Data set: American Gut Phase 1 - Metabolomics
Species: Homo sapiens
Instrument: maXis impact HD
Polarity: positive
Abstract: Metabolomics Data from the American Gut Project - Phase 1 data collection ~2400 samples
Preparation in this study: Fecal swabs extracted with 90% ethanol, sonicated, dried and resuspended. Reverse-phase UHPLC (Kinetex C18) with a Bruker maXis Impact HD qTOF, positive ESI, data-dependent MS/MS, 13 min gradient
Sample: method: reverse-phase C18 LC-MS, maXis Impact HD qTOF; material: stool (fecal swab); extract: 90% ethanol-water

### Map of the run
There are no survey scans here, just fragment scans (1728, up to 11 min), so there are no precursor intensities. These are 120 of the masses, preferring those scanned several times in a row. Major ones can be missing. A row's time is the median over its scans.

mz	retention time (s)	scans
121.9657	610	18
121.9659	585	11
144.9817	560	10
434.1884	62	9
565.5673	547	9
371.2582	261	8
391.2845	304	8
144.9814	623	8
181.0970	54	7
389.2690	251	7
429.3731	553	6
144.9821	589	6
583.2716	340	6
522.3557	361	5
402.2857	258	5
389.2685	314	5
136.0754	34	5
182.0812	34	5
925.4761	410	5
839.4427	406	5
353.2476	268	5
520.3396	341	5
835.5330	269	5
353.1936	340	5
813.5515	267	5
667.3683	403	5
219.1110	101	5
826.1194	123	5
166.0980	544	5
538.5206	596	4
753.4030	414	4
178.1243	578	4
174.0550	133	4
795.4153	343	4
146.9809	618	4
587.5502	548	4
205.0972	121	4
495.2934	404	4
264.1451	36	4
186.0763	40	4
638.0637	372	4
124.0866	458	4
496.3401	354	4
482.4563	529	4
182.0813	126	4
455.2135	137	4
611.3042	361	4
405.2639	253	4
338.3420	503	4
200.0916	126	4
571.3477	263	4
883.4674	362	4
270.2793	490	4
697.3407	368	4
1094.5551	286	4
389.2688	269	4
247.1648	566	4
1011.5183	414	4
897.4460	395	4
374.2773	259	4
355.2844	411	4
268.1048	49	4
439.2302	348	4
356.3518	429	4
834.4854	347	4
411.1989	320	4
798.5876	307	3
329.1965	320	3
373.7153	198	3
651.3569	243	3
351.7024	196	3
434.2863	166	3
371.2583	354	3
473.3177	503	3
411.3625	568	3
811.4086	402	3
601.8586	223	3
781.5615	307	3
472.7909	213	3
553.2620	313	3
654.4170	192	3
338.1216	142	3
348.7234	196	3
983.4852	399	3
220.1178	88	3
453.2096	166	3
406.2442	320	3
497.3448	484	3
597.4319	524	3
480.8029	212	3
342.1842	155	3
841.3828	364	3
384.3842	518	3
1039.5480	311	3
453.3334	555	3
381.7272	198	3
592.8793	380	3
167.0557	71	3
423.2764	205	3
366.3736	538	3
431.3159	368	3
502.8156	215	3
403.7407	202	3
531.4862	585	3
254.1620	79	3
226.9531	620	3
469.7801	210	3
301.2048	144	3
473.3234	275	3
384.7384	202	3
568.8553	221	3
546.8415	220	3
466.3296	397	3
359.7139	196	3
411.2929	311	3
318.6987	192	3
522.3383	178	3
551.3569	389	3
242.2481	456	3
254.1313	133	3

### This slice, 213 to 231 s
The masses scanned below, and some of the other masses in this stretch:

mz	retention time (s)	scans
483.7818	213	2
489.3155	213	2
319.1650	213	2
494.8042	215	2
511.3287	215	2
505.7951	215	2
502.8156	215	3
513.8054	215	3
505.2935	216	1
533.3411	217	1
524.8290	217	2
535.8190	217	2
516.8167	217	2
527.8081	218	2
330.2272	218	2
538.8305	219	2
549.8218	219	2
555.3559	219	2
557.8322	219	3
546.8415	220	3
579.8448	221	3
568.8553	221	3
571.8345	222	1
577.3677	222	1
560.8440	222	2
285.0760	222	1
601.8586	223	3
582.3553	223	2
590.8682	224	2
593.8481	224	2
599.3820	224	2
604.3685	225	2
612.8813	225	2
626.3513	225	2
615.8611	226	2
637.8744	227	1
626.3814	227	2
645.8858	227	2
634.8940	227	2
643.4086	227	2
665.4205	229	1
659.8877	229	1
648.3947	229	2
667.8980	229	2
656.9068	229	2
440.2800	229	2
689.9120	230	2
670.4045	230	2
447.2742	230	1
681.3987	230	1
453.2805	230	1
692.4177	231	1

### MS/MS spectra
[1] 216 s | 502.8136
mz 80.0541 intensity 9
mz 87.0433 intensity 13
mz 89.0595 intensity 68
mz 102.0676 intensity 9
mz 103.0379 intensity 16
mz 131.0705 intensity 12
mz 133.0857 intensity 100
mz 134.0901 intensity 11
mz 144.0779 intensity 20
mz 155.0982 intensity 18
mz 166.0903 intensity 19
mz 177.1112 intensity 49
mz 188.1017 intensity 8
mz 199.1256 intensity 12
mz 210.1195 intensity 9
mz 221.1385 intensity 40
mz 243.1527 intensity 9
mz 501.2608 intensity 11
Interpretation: Small ions: 133.0857 C6H13O3+, 131.0705 C6H11O3+, 89.0595 C4H9O2+, 87.0433 C4H7O2+.

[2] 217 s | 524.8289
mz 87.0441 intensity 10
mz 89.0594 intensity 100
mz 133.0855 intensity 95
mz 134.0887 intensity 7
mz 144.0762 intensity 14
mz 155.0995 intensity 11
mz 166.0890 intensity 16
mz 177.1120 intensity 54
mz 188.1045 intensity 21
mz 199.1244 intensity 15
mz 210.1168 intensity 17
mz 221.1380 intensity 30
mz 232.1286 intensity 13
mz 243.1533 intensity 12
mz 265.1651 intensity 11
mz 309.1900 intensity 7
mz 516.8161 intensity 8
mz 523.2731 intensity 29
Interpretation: Small ions: 144.0762 C5H10N3O2+, 133.0855 C6H13O3+, 89.0594 C4H9O2+, 87.0441 C4H7O2+.

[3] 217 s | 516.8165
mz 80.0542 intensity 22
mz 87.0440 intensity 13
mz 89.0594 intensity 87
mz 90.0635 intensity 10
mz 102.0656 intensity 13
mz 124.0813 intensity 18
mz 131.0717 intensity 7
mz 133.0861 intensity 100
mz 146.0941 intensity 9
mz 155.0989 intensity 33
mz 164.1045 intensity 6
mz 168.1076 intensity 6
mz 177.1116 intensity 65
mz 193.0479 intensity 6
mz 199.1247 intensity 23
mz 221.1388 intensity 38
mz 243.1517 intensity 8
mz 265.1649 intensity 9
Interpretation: Small ions: 133.0861 C6H13O3+, 102.0656 C3H8N3O+, 89.0594 C4H9O2+, 87.0440 C4H7O2+.

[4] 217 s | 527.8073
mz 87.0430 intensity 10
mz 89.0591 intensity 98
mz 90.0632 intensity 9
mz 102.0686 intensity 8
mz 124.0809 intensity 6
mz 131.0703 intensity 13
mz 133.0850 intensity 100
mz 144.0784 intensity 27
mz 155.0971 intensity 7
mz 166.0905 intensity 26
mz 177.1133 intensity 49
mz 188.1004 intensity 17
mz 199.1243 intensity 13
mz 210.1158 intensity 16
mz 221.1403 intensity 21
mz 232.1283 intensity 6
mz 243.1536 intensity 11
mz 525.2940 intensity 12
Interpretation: Small ions: 131.0703 C6H11O3+, 89.0591 C4H9O2+.

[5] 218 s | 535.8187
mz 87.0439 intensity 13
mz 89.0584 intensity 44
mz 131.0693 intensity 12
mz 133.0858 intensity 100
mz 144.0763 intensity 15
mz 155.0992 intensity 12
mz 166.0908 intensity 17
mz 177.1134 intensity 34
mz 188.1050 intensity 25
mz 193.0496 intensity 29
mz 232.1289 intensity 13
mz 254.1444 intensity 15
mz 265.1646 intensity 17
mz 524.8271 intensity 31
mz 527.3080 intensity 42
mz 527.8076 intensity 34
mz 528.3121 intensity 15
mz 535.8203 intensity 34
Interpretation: Small ions: 144.0763 C5H10N3O2+, 133.0858 C6H13O3+, 87.0439 C4H7O2+.

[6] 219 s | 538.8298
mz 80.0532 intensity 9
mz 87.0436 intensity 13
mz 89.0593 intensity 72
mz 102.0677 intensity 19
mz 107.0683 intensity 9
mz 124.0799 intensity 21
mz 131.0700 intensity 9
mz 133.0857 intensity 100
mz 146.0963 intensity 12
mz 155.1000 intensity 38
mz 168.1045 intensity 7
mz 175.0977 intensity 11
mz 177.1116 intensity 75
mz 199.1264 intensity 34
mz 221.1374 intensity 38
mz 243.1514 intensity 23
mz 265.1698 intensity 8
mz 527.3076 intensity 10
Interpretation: Small ions: 146.0963 C10H12N+, 133.0857 C6H13O3+, 131.0700 C6H11O3+, 89.0593 C4H9O2+, 87.0436 C4H7O2+.

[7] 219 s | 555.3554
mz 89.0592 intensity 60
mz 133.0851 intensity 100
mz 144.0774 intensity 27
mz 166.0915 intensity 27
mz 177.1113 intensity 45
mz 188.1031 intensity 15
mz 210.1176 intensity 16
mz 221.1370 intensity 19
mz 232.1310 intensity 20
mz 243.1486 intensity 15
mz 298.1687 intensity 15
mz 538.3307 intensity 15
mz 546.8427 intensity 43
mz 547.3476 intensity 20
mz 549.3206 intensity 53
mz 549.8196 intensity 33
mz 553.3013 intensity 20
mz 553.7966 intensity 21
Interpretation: Ion formula probably C30H51O9+. A better scan would help confirm this.

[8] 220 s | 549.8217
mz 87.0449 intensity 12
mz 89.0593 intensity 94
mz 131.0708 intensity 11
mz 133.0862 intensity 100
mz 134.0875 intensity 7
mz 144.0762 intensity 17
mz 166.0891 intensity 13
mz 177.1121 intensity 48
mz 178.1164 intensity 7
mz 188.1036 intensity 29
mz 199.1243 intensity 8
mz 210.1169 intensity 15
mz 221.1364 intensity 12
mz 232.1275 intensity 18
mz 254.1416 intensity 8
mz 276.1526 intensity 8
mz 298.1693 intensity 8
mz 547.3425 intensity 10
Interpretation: Small ions: 144.0762 C5H10N3O2+, 133.0862 C6H13O3+, 89.0593 C4H9O2+.

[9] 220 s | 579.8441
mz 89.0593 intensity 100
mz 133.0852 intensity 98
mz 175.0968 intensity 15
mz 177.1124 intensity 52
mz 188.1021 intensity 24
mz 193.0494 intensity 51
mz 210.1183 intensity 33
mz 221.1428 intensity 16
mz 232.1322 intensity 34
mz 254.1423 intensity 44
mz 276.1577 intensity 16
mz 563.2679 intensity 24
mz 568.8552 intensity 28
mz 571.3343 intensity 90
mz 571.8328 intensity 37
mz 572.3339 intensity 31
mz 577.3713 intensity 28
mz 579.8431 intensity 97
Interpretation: Small ions: 89.0593 C4H9O2+.

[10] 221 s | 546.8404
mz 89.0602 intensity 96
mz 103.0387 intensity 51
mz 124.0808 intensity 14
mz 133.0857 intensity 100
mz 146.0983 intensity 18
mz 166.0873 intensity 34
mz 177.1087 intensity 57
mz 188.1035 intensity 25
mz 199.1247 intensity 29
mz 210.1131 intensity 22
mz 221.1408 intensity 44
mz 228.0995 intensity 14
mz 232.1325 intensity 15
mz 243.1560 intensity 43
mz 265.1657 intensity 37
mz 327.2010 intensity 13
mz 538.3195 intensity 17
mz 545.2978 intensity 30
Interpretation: Small ions: 133.0857 C6H13O3+, 103.0387 C4H7O3+, 89.0602 C4H9O2+.

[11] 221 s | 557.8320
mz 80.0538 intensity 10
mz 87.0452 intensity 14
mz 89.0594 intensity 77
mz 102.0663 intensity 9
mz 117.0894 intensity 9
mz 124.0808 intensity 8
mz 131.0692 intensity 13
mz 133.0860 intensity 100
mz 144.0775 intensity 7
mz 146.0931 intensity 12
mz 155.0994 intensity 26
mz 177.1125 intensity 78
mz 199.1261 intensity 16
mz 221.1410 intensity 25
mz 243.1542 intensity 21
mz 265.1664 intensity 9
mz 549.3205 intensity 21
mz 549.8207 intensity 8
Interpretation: Small ions: 133.0860 C6H13O3+, 89.0594 C4H9O2+.

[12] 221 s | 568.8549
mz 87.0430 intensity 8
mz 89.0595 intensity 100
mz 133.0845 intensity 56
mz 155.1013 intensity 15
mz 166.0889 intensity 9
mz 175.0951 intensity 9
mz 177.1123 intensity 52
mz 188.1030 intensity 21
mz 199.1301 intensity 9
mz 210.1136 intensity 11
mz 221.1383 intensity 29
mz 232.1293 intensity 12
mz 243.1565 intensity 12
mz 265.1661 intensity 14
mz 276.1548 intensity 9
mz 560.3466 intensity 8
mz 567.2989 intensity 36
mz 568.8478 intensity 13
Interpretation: Small ions: 89.0595 C4H9O2+.

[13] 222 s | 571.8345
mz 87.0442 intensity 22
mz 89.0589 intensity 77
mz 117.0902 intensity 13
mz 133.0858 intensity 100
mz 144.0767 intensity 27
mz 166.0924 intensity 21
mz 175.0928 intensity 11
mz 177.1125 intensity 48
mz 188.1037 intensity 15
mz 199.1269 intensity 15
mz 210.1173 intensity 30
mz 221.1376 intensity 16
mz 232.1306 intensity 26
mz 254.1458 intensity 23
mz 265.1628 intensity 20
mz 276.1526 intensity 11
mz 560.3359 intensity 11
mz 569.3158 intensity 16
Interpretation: Small ions: 144.0767 C5H10N3O2+, 133.0858 C6H13O3+, 89.0589 C4H9O2+, 87.0442 C4H7O2+.

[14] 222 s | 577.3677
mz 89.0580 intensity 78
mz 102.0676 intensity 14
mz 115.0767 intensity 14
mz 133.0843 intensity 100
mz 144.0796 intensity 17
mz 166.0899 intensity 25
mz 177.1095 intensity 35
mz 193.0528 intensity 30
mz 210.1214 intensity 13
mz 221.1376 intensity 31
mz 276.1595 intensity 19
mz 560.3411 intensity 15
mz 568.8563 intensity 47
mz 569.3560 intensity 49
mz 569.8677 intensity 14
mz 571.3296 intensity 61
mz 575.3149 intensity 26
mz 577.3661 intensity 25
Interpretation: Mass differences fit NH3 to 560.3411.

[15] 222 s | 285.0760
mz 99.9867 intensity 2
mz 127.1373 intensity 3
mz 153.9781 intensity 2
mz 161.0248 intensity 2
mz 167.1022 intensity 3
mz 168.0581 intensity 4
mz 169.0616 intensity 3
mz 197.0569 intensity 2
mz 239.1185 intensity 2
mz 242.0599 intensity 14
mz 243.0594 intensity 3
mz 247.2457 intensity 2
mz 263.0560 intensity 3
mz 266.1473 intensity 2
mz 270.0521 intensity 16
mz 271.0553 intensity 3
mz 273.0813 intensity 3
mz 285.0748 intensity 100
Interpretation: The ion is C16H13O5+.

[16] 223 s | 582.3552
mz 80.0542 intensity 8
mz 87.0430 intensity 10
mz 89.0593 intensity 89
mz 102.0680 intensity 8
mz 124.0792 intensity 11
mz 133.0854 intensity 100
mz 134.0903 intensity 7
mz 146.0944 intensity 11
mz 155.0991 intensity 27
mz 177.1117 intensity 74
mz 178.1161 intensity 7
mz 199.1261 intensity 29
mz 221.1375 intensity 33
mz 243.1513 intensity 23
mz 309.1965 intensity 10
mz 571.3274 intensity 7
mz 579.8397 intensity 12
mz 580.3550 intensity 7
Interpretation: Small ions: 133.0854 C6H13O3+, 89.0593 C4H9O2+.

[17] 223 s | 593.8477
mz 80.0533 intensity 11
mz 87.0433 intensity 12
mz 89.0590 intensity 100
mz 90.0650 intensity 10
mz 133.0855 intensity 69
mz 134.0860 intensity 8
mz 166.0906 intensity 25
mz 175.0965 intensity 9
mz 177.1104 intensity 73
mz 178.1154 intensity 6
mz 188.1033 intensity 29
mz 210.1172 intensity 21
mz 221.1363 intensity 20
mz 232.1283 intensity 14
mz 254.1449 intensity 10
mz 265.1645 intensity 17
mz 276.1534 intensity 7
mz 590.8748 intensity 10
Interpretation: Small ions: 133.0855 C6H13O3+, 89.0590 C4H9O2+, 87.0433 C4H7O2+.

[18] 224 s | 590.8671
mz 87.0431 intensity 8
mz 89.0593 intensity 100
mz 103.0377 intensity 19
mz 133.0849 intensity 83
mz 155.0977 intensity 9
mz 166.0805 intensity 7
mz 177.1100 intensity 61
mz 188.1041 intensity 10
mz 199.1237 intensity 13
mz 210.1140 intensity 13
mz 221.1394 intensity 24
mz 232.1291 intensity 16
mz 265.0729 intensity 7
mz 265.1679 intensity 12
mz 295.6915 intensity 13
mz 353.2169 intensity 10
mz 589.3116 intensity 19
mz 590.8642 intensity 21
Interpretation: Small ions: 89.0593 C4H9O2+.

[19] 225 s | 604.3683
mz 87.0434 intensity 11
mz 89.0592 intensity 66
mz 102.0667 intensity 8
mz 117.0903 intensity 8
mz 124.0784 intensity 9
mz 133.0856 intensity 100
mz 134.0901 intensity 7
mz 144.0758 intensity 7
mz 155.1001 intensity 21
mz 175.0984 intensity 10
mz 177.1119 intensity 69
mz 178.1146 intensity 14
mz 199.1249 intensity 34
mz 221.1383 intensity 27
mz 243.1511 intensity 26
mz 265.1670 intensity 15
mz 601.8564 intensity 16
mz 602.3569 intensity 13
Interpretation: The ion is C30H54NO11+. A better scan would help confirm this.
Peak assignments: 87.0434 C4H7O2+; 89.0592 C4H9O2+; 117.0903 C6H13O2+; 133.0856 C6H13O3+; 177.1119 C8H17O4+; 221.1383 C10H21O5+; 265.1670 C15H23NO3+•

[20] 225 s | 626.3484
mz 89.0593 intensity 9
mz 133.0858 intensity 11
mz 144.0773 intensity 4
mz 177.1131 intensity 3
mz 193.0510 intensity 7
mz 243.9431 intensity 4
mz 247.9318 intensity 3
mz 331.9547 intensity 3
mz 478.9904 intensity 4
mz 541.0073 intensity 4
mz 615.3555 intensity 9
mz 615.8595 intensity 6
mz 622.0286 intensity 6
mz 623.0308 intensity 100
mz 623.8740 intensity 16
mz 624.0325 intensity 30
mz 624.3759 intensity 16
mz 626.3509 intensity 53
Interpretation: Ion formula probably C30H53NNaO11+. This ion alone may not settle the call. Some main peaks are unassigned, so the spectrum may be mixed.

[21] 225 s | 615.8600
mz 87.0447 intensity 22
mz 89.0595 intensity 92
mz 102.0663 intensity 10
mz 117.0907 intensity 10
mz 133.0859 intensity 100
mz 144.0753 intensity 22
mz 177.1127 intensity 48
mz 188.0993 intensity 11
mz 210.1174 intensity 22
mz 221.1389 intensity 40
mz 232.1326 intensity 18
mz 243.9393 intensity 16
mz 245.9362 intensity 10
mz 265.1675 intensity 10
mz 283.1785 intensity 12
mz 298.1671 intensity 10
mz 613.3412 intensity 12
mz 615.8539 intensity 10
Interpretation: Small ions: 133.0859 C6H13O3+, 117.0907 C6H13O2+, 89.0595 C4H9O2+.

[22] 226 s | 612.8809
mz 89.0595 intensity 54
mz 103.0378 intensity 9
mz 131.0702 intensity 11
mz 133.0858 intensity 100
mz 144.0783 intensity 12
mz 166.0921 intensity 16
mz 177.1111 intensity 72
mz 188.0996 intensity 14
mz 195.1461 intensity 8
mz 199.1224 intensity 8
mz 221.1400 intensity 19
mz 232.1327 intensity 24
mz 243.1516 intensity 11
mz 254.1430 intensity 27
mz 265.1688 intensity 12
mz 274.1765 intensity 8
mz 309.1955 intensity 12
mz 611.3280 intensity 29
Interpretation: Small ions: 133.0858 C6H13O3+, 131.0702 C6H11O3+, 89.0595 C4H9O2+.

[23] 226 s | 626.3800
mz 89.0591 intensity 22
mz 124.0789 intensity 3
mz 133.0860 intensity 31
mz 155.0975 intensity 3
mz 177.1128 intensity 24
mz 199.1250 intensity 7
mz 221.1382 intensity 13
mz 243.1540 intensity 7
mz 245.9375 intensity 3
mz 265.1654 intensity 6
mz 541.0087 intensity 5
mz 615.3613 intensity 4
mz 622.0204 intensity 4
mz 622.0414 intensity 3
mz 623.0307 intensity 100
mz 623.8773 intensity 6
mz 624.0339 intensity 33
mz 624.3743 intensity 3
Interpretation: Small ions: 133.0860 C6H13O3+, 89.0591 C4H9O2+.

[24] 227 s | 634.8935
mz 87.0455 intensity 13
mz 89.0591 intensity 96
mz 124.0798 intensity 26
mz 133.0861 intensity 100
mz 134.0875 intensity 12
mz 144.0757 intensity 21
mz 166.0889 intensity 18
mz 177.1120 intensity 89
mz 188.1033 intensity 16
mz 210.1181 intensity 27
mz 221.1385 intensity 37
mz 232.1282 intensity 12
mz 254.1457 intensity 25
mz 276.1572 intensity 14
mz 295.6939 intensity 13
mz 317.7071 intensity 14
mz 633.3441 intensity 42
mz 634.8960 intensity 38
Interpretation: Small ions: 144.0757 C5H10N3O2+, 133.0861 C6H13O3+, 89.0591 C4H9O2+.

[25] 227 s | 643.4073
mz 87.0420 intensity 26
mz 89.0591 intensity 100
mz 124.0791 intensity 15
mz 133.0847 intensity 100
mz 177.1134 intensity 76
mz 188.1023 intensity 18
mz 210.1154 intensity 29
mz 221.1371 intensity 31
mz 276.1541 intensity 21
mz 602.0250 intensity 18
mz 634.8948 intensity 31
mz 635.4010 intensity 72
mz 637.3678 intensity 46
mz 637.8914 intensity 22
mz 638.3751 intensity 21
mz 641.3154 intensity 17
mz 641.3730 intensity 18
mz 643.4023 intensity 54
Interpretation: Ion formula probably C34H59O11+. A better scan would help confirm this. Some main peaks are unassigned, so the spectrum may be mixed.

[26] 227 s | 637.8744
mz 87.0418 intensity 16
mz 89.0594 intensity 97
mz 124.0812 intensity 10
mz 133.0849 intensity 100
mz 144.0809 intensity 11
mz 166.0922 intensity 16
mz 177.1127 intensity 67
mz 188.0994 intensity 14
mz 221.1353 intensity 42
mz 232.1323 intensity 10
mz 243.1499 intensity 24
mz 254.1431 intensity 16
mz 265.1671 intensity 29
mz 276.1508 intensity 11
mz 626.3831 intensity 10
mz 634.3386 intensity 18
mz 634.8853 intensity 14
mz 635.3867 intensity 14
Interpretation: Small ions: 144.0809 C10H10N+, 89.0594 C4H9O2+.

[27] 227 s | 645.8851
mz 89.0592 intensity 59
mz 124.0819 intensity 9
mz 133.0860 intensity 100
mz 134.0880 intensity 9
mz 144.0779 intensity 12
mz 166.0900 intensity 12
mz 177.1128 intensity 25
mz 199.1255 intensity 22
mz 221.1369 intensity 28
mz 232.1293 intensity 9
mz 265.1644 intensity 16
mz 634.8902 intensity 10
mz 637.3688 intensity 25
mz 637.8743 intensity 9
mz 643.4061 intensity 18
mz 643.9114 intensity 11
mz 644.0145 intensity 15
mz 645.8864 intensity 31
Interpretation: Small ions: 133.0860 C6H13O3+, 89.0592 C4H9O2+.

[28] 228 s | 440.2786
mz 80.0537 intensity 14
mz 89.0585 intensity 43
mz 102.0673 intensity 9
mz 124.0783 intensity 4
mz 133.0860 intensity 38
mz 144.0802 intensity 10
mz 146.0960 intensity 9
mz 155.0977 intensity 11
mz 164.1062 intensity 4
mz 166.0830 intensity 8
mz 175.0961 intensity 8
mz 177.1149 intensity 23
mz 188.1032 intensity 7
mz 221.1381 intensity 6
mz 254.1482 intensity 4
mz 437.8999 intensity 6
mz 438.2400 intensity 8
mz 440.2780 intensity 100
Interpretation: Small ions: 146.0960 C10H12N+, 144.0802 C10H10N+, 133.0860 C6H13O3+.

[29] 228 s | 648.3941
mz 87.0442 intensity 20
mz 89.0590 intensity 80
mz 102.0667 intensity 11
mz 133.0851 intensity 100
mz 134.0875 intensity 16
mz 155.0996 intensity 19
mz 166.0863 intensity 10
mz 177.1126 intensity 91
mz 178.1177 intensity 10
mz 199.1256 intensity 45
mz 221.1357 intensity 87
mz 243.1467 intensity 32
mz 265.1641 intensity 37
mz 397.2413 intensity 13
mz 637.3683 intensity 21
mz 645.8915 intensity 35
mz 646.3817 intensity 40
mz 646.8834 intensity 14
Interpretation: Ion formula probably C32H58NO12+. A better scan would help confirm this.
Peak assignments: 87.0442 C4H7O2+; 89.0590 C4H9O2+; 133.0851 C6H13O3+; 166.0863 C9H12NO2+; 177.1126 C8H17O4+; 265.1641 C12H25O6+; 397.2413 C18H37O9+

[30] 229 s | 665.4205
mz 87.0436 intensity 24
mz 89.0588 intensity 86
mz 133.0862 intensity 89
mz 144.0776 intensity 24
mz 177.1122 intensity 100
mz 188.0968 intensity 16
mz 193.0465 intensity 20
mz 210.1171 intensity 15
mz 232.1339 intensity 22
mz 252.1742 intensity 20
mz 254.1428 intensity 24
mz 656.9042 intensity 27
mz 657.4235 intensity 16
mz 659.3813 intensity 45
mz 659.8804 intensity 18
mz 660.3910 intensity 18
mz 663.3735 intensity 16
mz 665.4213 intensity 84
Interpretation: Ion formula probably C32H61N2O12+. This ion alone may not settle the call.
Peak assignments: 87.0436 C4H7O2+; 89.0588 C4H9O2+; 133.0862 C6H13O3+; 177.1122 C8H17O4+; 252.1742 C18H22N+; 665.4213 C32H61N2O12+ precursor

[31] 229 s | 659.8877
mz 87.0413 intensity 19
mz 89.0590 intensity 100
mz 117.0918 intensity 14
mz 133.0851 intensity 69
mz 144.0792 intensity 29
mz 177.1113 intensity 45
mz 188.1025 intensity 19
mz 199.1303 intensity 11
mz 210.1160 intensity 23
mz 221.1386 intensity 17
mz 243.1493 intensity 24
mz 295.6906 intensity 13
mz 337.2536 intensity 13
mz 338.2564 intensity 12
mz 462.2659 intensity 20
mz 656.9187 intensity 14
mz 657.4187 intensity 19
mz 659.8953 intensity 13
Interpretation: Small ions: 89.0590 C4H9O2+.

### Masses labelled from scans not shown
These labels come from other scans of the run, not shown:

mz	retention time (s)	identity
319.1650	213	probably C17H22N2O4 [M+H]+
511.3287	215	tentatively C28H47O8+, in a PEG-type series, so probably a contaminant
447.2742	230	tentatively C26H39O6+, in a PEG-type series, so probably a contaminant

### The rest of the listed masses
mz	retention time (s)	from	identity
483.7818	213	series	probably an ethoxylated polymer, one of a series 44.026 Da apart in neutral mass
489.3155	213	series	probably an ethoxylated polymer, one of a series 44.026 Da apart in neutral mass
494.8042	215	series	probably an ethoxylated polymer, one of a series 44.026 Da apart in neutral mass
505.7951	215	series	probably an ethoxylated polymer, one of a series 44.026 Da apart in neutral mass
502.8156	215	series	probably an ethoxylated polymer, one of a series 44.026 Da apart in neutral mass
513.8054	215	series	probably an ethoxylated polymer, one of a series 44.026 Da apart in neutral mass
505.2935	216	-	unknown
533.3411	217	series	probably an ethoxylated polymer, one of a series 44.026 Da apart in neutral mass
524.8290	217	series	probably an ethoxylated polymer, one of a series 44.026 Da apart in neutral mass
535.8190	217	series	probably an ethoxylated polymer, one of a series 44.026 Da apart in neutral mass
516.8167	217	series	probably an ethoxylated polymer, one of a series 44.026 Da apart in neutral mass
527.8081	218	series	probably an ethoxylated polymer, one of a series 44.026 Da apart in neutral mass
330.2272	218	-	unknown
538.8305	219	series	probably an ethoxylated polymer, one of a series 44.026 Da apart in neutral mass
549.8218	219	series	probably an ethoxylated polymer, one of a series 44.026 Da apart in neutral mass
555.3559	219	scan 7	tentatively C30H51O9+, in a PEG-type series, so probably a contaminant
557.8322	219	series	probably an ethoxylated polymer, one of a series 44.026 Da apart in neutral mass
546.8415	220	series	probably an ethoxylated polymer, one of a series 44.026 Da apart in neutral mass
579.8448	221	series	probably an ethoxylated polymer, one of a series 44.026 Da apart in neutral mass
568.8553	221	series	probably an ethoxylated polymer, one of a series 44.026 Da apart in neutral mass
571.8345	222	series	probably an ethoxylated polymer, one of a series 44.026 Da apart in neutral mass
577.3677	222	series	probably an ethoxylated polymer, one of a series 44.026 Da apart in neutral mass
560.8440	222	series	probably an ethoxylated polymer, one of a series 44.026 Da apart in neutral mass
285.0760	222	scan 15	probably C16H13O5+
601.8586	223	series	probably an ethoxylated polymer, one of a series 44.026 Da apart in neutral mass
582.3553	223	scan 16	unknown
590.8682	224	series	probably an ethoxylated polymer, one of a series 44.026 Da apart in neutral mass
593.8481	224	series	probably an ethoxylated polymer, one of a series 44.026 Da apart in neutral mass
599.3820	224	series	probably an ethoxylated polymer, one of a series 44.026 Da apart in neutral mass
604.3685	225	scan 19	probably C30H54NO11+
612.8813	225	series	probably an ethoxylated polymer, one of a series 44.026 Da apart in neutral mass
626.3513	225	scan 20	tentatively C30H53NNaO11+ (the spectrum may be mixed)
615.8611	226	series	probably an ethoxylated polymer, one of a series 44.026 Da apart in neutral mass
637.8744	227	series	probably an ethoxylated polymer, one of a series 44.026 Da apart in neutral mass
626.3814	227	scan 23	unknown
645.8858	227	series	probably an ethoxylated polymer, one of a series 44.026 Da apart in neutral mass
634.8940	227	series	probably an ethoxylated polymer, one of a series 44.026 Da apart in neutral mass
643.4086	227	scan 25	tentatively C34H59O11+ (the spectrum may be mixed), in a PEG-type series, so probably a contaminant
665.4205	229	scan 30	tentatively C32H61N2O12+
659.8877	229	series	probably an ethoxylated polymer, one of a series 44.026 Da apart in neutral mass
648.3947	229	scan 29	tentatively C32H58NO12+
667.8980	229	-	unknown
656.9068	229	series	probably an ethoxylated polymer, one of a series 44.026 Da apart in neutral mass
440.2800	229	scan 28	unknown
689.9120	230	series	probably an ethoxylated polymer, one of a series 44.026 Da apart in neutral mass
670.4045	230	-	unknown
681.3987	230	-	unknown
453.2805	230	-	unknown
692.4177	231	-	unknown